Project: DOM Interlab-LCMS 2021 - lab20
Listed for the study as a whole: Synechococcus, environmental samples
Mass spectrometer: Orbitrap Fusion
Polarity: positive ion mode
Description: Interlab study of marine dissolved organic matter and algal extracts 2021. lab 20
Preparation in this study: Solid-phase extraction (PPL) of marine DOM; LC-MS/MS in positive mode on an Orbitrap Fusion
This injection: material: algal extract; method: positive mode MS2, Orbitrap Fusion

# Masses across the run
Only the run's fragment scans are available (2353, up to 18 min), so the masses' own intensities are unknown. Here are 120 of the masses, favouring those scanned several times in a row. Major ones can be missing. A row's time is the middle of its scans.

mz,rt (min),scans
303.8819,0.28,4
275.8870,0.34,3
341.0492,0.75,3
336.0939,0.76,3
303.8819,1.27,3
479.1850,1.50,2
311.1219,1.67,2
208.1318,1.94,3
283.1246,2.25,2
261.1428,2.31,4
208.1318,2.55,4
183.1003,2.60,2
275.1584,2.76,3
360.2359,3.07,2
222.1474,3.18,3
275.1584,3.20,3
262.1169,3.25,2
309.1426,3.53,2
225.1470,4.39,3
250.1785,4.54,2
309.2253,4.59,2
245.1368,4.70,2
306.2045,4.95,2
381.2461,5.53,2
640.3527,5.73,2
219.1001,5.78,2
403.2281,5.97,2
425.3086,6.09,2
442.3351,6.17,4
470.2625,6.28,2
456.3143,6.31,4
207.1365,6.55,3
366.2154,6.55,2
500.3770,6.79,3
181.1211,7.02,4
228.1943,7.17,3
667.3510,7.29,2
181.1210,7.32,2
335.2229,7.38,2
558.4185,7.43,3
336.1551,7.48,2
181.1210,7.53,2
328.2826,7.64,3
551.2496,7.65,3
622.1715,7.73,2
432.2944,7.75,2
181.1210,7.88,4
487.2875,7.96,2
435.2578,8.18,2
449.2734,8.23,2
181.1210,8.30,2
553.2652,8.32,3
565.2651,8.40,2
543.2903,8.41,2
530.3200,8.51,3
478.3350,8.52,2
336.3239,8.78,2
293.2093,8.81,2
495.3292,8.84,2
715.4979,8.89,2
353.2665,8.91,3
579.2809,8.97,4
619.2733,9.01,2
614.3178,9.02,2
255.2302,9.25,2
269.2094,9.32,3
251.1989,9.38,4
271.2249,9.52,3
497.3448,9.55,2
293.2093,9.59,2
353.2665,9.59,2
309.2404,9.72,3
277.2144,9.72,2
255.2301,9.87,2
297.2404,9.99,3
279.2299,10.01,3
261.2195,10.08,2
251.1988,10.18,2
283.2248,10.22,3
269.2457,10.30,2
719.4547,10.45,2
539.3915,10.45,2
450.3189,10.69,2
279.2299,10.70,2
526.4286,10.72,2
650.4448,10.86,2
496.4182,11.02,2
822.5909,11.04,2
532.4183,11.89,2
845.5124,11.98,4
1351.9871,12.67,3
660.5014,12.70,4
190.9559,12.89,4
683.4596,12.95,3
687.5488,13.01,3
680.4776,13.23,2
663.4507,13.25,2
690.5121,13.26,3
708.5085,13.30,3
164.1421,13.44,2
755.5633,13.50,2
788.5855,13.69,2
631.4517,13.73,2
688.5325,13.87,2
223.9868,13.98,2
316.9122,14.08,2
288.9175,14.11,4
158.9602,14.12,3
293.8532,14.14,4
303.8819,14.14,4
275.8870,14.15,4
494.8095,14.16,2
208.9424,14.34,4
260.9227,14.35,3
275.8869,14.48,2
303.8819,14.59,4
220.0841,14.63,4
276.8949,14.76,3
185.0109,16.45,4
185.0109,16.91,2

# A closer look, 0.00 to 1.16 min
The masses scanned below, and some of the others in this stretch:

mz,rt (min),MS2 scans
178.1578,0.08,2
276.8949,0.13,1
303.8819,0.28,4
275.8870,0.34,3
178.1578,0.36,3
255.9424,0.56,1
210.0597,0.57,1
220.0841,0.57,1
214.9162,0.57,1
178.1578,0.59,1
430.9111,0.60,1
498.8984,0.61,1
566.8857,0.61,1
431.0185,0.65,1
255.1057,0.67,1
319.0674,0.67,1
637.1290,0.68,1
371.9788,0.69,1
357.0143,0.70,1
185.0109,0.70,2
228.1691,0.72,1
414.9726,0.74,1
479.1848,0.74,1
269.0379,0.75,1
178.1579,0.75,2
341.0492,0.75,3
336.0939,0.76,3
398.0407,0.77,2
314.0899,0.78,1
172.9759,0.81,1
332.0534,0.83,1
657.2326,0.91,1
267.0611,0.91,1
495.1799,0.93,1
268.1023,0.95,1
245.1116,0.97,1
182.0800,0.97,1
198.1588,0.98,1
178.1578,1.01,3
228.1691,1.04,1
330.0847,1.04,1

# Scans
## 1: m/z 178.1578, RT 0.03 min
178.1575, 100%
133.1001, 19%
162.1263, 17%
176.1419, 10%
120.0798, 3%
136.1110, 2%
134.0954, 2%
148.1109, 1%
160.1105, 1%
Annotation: Ion C12H20N+, likely [M+H]+ of C12H19N; structure open. Likely class: Benzene and substituted derivatives.
Chance of each structure for C12H19N [M+H]+: 2,6-Diisopropylaniline, CC(C)c1cccc(C(C)C)c1N, p=0.31; none of these, p=0.69
Assigned peaks: m/z 120.0798 C8H10N+ (C4H10 lost); m/z 133.1001 C10H13+ (C2H7N lost); m/z 134.0954 C9H12N+ (C3H8 lost); m/z 136.1110 C9H14N+ (C3H6 lost); m/z 148.1109 C10H14N+ (C2H6 lost); m/z 162.1263 C11H16N+ (CH4 lost); m/z 178.1575 C12H20N+ (precursor)

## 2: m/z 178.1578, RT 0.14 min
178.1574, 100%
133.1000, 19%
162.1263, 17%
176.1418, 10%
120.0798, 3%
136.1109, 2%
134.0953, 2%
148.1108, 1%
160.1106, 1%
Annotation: Ion C12H20N+, likely [M+H]+ of C12H19N; structure open. Likely class: Benzene and substituted derivatives.
Chance of each structure for C12H19N [M+H]+: 2,6-Diisopropylaniline, CC(C)c1cccc(C(C)C)c1N, p=0.31; none of these, p=0.69
Assigned peaks: m/z 120.0798 C8H10N+ (C4H10 lost); m/z 133.1000 C10H13+ (C2H7N lost); m/z 134.0953 C9H12N+ (C3H8 lost); m/z 136.1109 C9H14N+ (C3H6 lost); m/z 148.1108 C10H14N+ (C2H6 lost); m/z 162.1263 C11H16N+ (CH4 lost); m/z 178.1574 C12H20N+ (precursor)

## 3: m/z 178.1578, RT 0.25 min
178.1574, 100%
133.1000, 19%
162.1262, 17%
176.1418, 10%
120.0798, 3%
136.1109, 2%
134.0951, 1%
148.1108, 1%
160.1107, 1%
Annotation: Ion C12H20N+, likely [M+H]+ of C12H19N; structure open. Likely class: Benzene and substituted derivatives.
Chance of each structure for C12H19N [M+H]+: 2,6-Diisopropylaniline, CC(C)c1cccc(C(C)C)c1N, p=0.31; none of these, p=0.69
Assigned peaks: m/z 120.0798 C8H10N+ (C4H10 lost); m/z 133.1000 C10H13+ (C2H7N lost); m/z 134.0951 C9H12N+ (C3H8 lost); m/z 136.1109 C9H14N+ (C3H6 lost); m/z 148.1108 C10H14N+ (C2H6 lost); m/z 162.1262 C11H16N+ (CH4 lost); m/z 178.1574 C12H20N+ (precursor)

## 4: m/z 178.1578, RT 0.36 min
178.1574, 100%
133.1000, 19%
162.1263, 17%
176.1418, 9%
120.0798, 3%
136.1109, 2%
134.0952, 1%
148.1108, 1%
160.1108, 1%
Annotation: Ion C12H20N+, likely [M+H]+ of C12H19N; structure open. Likely class: Benzene and substituted derivatives.
Chance of each structure for C12H19N [M+H]+: 2,6-Diisopropylaniline, CC(C)c1cccc(C(C)C)c1N, p=0.31; none of these, p=0.69
Assigned peaks: m/z 120.0798 C8H10N+ (C4H10 lost); m/z 133.1000 C10H13+ (C2H7N lost); m/z 134.0952 C9H12N+ (C3H8 lost); m/z 136.1109 C9H14N+ (C3H6 lost); m/z 148.1108 C10H14N+ (C2H6 lost); m/z 162.1263 C11H16N+ (CH4 lost); m/z 178.1574 C12H20N+ (precursor)

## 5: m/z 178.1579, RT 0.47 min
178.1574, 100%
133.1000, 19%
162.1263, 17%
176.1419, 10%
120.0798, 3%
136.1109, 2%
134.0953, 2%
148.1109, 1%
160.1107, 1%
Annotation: Ion C12H20N+, likely [M+H]+ of C12H19N; structure open. Likely class: Benzene and substituted derivatives.
Chance of each structure for C12H19N [M+H]+: 2,6-Diisopropylaniline, CC(C)c1cccc(C(C)C)c1N, p=0.31; none of these, p=0.69
Assigned peaks: m/z 120.0798 C8H10N+ (C4H10 lost); m/z 133.1000 C10H13+ (C2H7N lost); m/z 134.0953 C9H12N+ (C3H8 lost); m/z 136.1109 C9H14N+ (C3H6 lost); m/z 148.1109 C10H14N+ (C2H6 lost); m/z 162.1263 C11H16N+ (CH4 lost); m/z 178.1574 C12H20N+ (precursor)

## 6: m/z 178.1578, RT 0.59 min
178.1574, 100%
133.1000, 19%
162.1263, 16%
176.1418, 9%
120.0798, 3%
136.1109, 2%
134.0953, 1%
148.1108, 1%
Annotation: Ion C12H20N+, likely [M+H]+ of C12H19N; structure open. Likely class: Benzene and substituted derivatives.
Chance of each structure for C12H19N [M+H]+: 2,6-Diisopropylaniline, CC(C)c1cccc(C(C)C)c1N, p=0.31; none of these, p=0.69
Assigned peaks: m/z 120.0798 C8H10N+ (C4H10 lost); m/z 133.1000 C10H13+ (C2H7N lost); m/z 134.0953 C9H12N+ (C3H8 lost); m/z 136.1109 C9H14N+ (C3H6 lost); m/z 162.1263 C11H16N+ (CH4 lost); m/z 178.1574 C12H20N+ (precursor)

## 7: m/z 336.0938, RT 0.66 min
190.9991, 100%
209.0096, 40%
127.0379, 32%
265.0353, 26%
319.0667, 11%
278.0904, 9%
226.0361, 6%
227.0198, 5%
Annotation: Tentative composition C9H22NO10S+.
Assigned peaks: m/z 127.0379 C6H7O3+; m/z 190.9991 C6H7O5S+; m/z 209.0096 C6H9O6S+; m/z 226.0361 C6H12NO6S+; m/z 227.0198 C6H11O7S+; m/z 265.0353 C9H13O7S+; m/z 319.0667 C9H19O10S+ (NH3 lost)

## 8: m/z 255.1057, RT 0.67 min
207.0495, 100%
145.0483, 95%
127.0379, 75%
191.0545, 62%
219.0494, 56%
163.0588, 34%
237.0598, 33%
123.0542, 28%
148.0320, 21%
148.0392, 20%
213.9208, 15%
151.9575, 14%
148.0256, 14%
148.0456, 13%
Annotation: Ion C9H19O8+, likely [M+H]+ of C9H18O8; structure open.

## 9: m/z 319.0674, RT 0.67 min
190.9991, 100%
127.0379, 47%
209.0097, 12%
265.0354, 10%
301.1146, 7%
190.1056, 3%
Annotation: Ion C9H19O10S+, likely [M+H]+ of C9H18O10S; structure open.
Chance of each structure for C9H18O10S [M+H]+: O=S(=O)(O)CC1OC(OCC(O)CO)C(O)C(O)C1O, p=0.34; O=S(=O)(O)CC1OC(OC(CO)CO)C(O)C(O)C1O, p=0.11; none of these, p=0.55
Assigned peaks: m/z 127.0379 C6H7O3+; m/z 190.9991 C6H7O5S+; m/z 209.0097 C6H9O6S+; m/z 265.0354 C9H13O7S+ (3 H2O lost)

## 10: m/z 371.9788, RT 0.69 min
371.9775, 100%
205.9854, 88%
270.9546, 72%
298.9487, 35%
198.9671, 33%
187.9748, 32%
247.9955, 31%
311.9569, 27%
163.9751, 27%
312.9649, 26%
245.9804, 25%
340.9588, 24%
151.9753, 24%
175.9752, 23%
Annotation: Likely inorganic or metal-containing ion.

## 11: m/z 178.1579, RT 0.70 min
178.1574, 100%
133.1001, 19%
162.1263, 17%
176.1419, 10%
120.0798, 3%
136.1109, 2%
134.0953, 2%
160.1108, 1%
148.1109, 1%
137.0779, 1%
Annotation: Ion C12H20N+, likely [M+H]+ of C12H19N; structure open. Likely class: Benzene and substituted derivatives.
Chance of each structure for C12H19N [M+H]+: 2,6-Diisopropylaniline, CC(C)c1cccc(C(C)C)c1N, p=0.31; none of these, p=0.69
Assigned peaks: m/z 120.0798 C8H10N+ (C4H10 lost); m/z 133.1001 C10H13+ (C2H7N lost); m/z 134.0953 C9H12N+ (C3H8 lost); m/z 136.1109 C9H14N+ (C3H6 lost); m/z 148.1109 C10H14N+ (C2H6 lost); m/z 162.1263 C11H16N+ (CH4 lost); m/z 178.1574 C12H20N+ (precursor)

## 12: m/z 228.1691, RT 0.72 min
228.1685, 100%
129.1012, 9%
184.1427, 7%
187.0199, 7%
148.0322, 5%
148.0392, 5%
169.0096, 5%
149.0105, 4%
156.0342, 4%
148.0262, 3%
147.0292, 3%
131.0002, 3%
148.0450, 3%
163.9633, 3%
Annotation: By mass alone: 129.1012 C6H13N2O+. No confident formula. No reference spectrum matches.

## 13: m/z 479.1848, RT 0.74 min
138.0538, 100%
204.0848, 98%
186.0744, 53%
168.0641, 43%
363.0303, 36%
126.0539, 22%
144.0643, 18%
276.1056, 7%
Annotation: Likely (NAG)(NAM)-None, CC(=O)NC1C(OC2C(CO)OC(O)C(NC(C)=O)C2OC(C)C(=O)O)OC(CO)C(O)C1O or a close isomer (C19H32N2O13, [M+H-H2O]+). Likely class: Organooxygen compounds.
Chance of each structure: (NAG)(NAM)-None, CC(=O)NC1C(OC2C(CO)OC(O)C(NC(C)=O)C2OC(C)C(=O)O)OC(CO)C(O)C1O as [M+H-H2O]+, p=0.24; (NAG)(anNAM)-None, CC(=O)NC1C(OC2C3COC(O3)C(NC(C)=O)C2OC(C)C(=O)O)OC(CO)C(O)C1O as [M+H]+, p=0.07; beta-MurNAc-(1->4)-GlcpNAc, CC(=O)NC1C(O)OC(CO)C(OC2OC(CO)C(O)C(OC(C)C(=O)O)C2NC(C)=O)C1O as [M+H-H2O]+, p=0.07; CC(=O)NC1C(OC(=O)C(C)OC2C(O)C(CO)OC(O)C2NC(C)=O)OC(CO)C(O)C1O as [M+H-H2O]+, p=0.03; none of these, p=0.59
Assigned peaks: m/z 126.0539 C6H8NO2+; m/z 138.0538 C7H8NO2+; m/z 144.0643 C6H10NO3+; m/z 168.0641 C8H10NO3+; m/z 186.0744 C8H12NO4+; m/z 204.0848 C8H14NO5+; m/z 276.1056 C11H18NO7+

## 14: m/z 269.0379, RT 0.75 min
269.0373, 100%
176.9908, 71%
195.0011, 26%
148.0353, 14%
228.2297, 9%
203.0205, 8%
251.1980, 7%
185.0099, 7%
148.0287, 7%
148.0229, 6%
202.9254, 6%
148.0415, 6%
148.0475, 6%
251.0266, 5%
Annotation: Ion C6H15NaO8P+, likely [M+Na]+ of C6H15O8P; structure open.
Chance of each structure for C6H15O8P [M+Na]+: glycero-3-phospho-(1'-glycerol), O=P(O)(OCC(O)CO)OCC(O)CO, p=0.34; bis(1,3-dihydroxypropan-2-yl) hydrogen phosphate, O=P(O)(OC(CO)CO)OC(CO)CO, p=0.04; none of these, p=0.62
Assigned peaks: m/z 176.9908 C3H7NaO5P+ (C3H8O3 lost); m/z 195.0011 C3H9NaO6P+ (C3H6O2 lost); m/z 251.0266 C6H13NaO7P+ (H2O lost); m/z 269.0373 C6H15NaO8P+ (precursor)

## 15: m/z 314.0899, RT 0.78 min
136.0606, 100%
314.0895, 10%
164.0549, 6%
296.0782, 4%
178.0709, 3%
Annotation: [M+H]+ of C11H15N5O4S; best candidate, uncertain: 5'-Deoxy-5'-(methylsulfinyl)adenosine, C[S+]([O-])CC1OC(n2cnc3c(N)ncnc32)C(O)C1O. Likely class: 5'-deoxyribonucleosides.
Chance of each structure for C11H15N5O4S [M+H]+: 5'-Deoxy-5'-(methylsulfinyl)adenosine, C[S+]([O-])CC1OC(n2cnc3c(N)ncnc32)C(O)C1O, p=0.69; none of these, p=0.31
Assigned peaks: m/z 136.0606 C5H6N5+; m/z 164.0549 C6H6N5O+; m/z 314.0895 C11H16N5O4S+ (precursor)

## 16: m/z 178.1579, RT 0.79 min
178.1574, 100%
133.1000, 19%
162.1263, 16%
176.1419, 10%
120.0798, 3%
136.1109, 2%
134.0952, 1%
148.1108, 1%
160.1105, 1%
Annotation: Ion C12H20N+, likely [M+H]+ of C12H19N; structure open. Likely class: Benzene and substituted derivatives.
Chance of each structure for C12H19N [M+H]+: 2,6-Diisopropylaniline, CC(C)c1cccc(C(C)C)c1N, p=0.31; none of these, p=0.69
Assigned peaks: m/z 120.0798 C8H10N+ (C4H10 lost); m/z 133.1000 C10H13+ (C2H7N lost); m/z 134.0952 C9H12N+ (C3H8 lost); m/z 136.1109 C9H14N+ (C3H6 lost); m/z 148.1108 C10H14N+ (C2H6 lost); m/z 162.1263 C11H16N+ (CH4 lost); m/z 178.1574 C12H20N+ (precursor)

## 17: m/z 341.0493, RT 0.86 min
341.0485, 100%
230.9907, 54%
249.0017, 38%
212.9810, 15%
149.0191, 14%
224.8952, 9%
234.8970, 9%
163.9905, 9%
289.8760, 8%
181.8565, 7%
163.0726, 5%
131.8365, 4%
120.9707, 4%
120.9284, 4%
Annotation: Appears at about the same time as scan 9, and together they fit one molecule, C9H18O10S, as [M+H]+ there and [M+Na]+ here. The ion is then C9H18NaO10S+.
Chance of each structure for C9H18O10S [M+Na]+: O=S(=O)(O)CC1OC(OCC(O)CO)C(O)C(O)C1O, p=0.42; O=S(=O)(O)CC1OC(OC(CO)CO)C(O)C(O)C1O, p=0.31; none of these, p=0.27
Assigned peaks: m/z 249.0017 C6H10NaO7S+ (C3H8O3 lost); m/z 341.0485 C9H18NaO10S+ (precursor)

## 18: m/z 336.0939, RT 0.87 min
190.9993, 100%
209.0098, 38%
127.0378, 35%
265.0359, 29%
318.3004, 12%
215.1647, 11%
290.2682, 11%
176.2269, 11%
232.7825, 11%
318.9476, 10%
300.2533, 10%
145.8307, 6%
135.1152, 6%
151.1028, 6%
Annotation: Ion C9H22NO10S+, likely [M+NH4]+ of C9H18O10S; structure open. Another ion of the same compound would help confirm this.
Assigned peaks: m/z 127.0378 C6H7O3+; m/z 190.9993 C6H7O5S+; m/z 209.0098 C6H9O6S+; m/z 265.0359 C9H13O7S+

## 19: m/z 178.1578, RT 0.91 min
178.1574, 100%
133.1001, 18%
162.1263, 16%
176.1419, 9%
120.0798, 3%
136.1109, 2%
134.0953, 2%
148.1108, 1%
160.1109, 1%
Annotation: Ion C12H20N+, likely [M+H]+ of C12H19N; structure open. Likely class: Benzene and substituted derivatives.
Chance of each structure for C12H19N [M+H]+: 2,6-Diisopropylaniline, CC(C)c1cccc(C(C)C)c1N, p=0.31; none of these, p=0.69
Assigned peaks: m/z 120.0798 C8H10N+ (C4H10 lost); m/z 133.1001 C10H13+ (C2H7N lost); m/z 134.0953 C9H12N+ (C3H8 lost); m/z 136.1109 C9H14N+ (C3H6 lost); m/z 162.1263 C11H16N+ (CH4 lost); m/z 178.1574 C12H20N+ (precursor)

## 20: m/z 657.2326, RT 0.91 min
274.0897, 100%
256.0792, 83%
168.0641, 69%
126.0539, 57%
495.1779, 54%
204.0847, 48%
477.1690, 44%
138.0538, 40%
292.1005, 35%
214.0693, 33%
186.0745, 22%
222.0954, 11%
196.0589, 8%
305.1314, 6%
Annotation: Ion formula C25H41N2O18+; adduct and structure open. Likely class: Organooxygen compounds.
Assigned peaks: m/z 126.0539 C6H8NO2+; m/z 138.0538 C7H8NO2+; m/z 168.0641 C8H10NO3+; m/z 186.0745 C8H12NO4+; m/z 196.0589 C9H10NO4+; m/z 204.0847 C8H14NO5+; m/z 214.0693 C9H12NO5+; m/z 222.0954 C8H16NO6+; m/z 256.0792 C11H14NO6+; m/z 274.0897 C11H16NO7+; m/z 292.1005 C11H18NO8+; m/z 305.1314 C12H21N2O7+; m/z 495.1779 C19H31N2O13+

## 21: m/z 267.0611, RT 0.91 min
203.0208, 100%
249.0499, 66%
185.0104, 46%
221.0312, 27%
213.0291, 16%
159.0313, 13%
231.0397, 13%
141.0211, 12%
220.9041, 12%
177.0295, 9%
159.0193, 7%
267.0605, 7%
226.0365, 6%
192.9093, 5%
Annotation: Precursor loses H2O to 249.0499, 2 H2O to 231.0397, 3 H2O to 213.0291. No confident formula. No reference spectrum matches.

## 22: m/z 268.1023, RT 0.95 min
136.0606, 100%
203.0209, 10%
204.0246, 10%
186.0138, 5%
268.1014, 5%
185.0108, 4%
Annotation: Tentative composition C10H14N5O4+.
Chance of each structure for C10H13N5O4 [M+H]+: 2-(hydroxymethyl)-5-(2-imino-1H-purin-9-yl)oxolane-3,4-diol, N=c1nc2c(c[nH]1)ncn2C1OC(CO)C(O)C1O, p=0.13; Adenosine, Nc1ncnc2c1ncn2C1OC(CO)C(O)C1O, p=0.04; 2-(6-aminopurin-9-yl)oxane-3,4,5-triol, Nc1ncnc2c1ncn2C1OCC(O)C(O)C1O, p=0.03; none of these, p=0.80
Assigned peaks: m/z 136.0606 C5H6N5+; m/z 268.1014 C10H14N5O4+ (precursor)

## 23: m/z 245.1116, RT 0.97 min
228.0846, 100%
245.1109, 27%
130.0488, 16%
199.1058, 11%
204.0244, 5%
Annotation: Ion C10H17N2O5+, likely [M+H]+ of C10H16N2O5; structure open. Likely class: Carboxylic acids and derivatives.
Chance of each structure for C10H16N2O5 [M+H]+: NC(=O)CCC(C(=O)O)N1CCCC1C(=O)O (in silico), p=0.17; none of these, p=0.83
Assigned peaks: m/z 130.0488 C5H8NO3+; m/z 199.1058 C9H15N2O3+ (CH2O2 lost); m/z 228.0846 C10H14NO5+ (NH3 lost); m/z 245.1109 C10H17N2O5+ (precursor)

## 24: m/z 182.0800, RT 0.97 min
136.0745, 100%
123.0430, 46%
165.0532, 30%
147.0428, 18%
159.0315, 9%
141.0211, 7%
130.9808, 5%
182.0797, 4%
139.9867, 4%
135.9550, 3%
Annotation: [M+H]+ of C9H11NO3: Tyrosine, NC(Cc1ccc(O)cc1)C(=O)O. Likely class: Carboxylic acids and derivatives.
Chance of each structure for C9H11NO3 [M+H]+: Tyrosine, NC(Cc1ccc(O)cc1)C(=O)O, p=0.91; none of these, p=0.09
Assigned peaks: m/z 123.0430 C7H7O2+ (C2H5NO lost); m/z 136.0745 C8H10NO+ tyrosine immonium; m/z 147.0428 C9H7O2+ (H2O + NH3 lost); m/z 165.0532 C9H9O3+ (NH3 lost); m/z 182.0797 C9H12NO3+ (precursor)

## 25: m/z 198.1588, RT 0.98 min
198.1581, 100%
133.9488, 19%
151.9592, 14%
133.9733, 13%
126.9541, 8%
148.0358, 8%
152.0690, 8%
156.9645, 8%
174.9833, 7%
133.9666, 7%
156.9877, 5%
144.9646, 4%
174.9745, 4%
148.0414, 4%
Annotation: No confident formula. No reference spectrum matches.

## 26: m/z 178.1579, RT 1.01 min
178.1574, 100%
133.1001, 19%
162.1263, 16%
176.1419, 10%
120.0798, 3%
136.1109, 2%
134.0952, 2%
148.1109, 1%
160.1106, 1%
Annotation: Ion C12H20N+, likely [M+H]+ of C12H19N; structure open. Likely class: Benzene and substituted derivatives.
Chance of each structure for C12H19N [M+H]+: 2,6-Diisopropylaniline, CC(C)c1cccc(C(C)C)c1N, p=0.31; none of these, p=0.69
Assigned peaks: m/z 120.0798 C8H10N+ (C4H10 lost); m/z 133.1001 C10H13+ (C2H7N lost); m/z 134.0952 C9H12N+ (C3H8 lost); m/z 136.1109 C9H14N+ (C3H6 lost); m/z 148.1109 C10H14N+ (C2H6 lost); m/z 162.1263 C11H16N+ (CH4 lost); m/z 178.1574 C12H20N+ (precursor)

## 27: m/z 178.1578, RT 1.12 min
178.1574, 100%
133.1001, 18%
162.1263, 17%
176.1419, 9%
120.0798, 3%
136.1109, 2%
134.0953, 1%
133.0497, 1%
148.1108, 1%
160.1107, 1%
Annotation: Ion C12H20N+, likely [M+H]+ of C12H19N; structure open. Likely class: Benzene and substituted derivatives.
Chance of each structure for C12H19N [M+H]+: 2,6-Diisopropylaniline, CC(C)c1cccc(C(C)C)c1N, p=0.31; none of these, p=0.69
Assigned peaks: m/z 120.0798 C8H10N+ (C4H10 lost); m/z 133.1001 C10H13+ (C2H7N lost); m/z 134.0953 C9H12N+ (C3H8 lost); m/z 136.1109 C9H14N+ (C3H6 lost); m/z 148.1108 C10H14N+ (C2H6 lost); m/z 162.1263 C11H16N+ (CH4 lost); m/z 178.1574 C12H20N+ (precursor)

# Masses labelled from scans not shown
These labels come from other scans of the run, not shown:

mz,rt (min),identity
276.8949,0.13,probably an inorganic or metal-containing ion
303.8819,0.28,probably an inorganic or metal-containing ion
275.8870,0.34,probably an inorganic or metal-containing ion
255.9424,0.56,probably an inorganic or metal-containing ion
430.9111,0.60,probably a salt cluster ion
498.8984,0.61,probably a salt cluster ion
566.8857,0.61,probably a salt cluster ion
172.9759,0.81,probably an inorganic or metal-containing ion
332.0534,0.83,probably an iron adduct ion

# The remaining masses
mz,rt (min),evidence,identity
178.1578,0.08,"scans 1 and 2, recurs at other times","probably C12H19N [M+H]+ (perhaps background, or a peak's tail)"
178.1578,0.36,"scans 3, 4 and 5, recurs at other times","probably C12H19N [M+H]+ (perhaps background, or a peak's tail)"
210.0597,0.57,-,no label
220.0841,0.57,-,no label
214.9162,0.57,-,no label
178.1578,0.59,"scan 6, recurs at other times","probably C12H19N [M+H]+ (perhaps background, or a peak's tail)"
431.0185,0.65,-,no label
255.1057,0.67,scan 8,probably C9H18O8 [M+H]+
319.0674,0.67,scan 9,probably C9H18O10S [M+H]+
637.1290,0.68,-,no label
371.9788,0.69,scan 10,probably an inorganic or metal-containing ion
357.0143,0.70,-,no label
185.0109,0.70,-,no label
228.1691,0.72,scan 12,no label
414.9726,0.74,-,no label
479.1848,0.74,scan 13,"likely (NAG)(NAM)-None or an isomer, C19H32N2O13 [M+H-H2O]+"
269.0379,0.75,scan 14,probably C6H15O8P [M+Na]+
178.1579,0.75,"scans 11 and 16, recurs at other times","probably C12H19N [M+H]+ (perhaps background, or a peak's tail)"
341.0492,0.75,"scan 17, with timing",probably [M+Na]+ of the molecule that gives 319.0674 (C9H18O10S)
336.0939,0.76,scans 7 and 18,probably C9H18O10S [M+NH4]+
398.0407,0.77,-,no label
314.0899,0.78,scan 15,"tentatively 5'-Deoxy-5'-(methylsulfinyl)adenosine, C11H15N5O4S [M+H]+"
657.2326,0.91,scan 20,C25H41N2O18+
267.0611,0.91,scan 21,no label
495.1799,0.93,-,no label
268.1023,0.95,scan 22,tentatively C10H14N5O4+
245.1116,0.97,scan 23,probably C10H16N2O5 [M+H]+
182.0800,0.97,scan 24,"Tyrosine, C9H11NO3 [M+H]+"
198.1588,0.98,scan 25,no label
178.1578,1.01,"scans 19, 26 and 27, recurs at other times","probably C12H19N [M+H]+ (perhaps background, or a peak's tail)"
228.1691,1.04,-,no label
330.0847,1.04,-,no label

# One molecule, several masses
- At 0.67 min, 2 masses probably come from one molecule, C9H18O10S: 319.0674 [M+H]+ and 341.0492 [M+Na]+.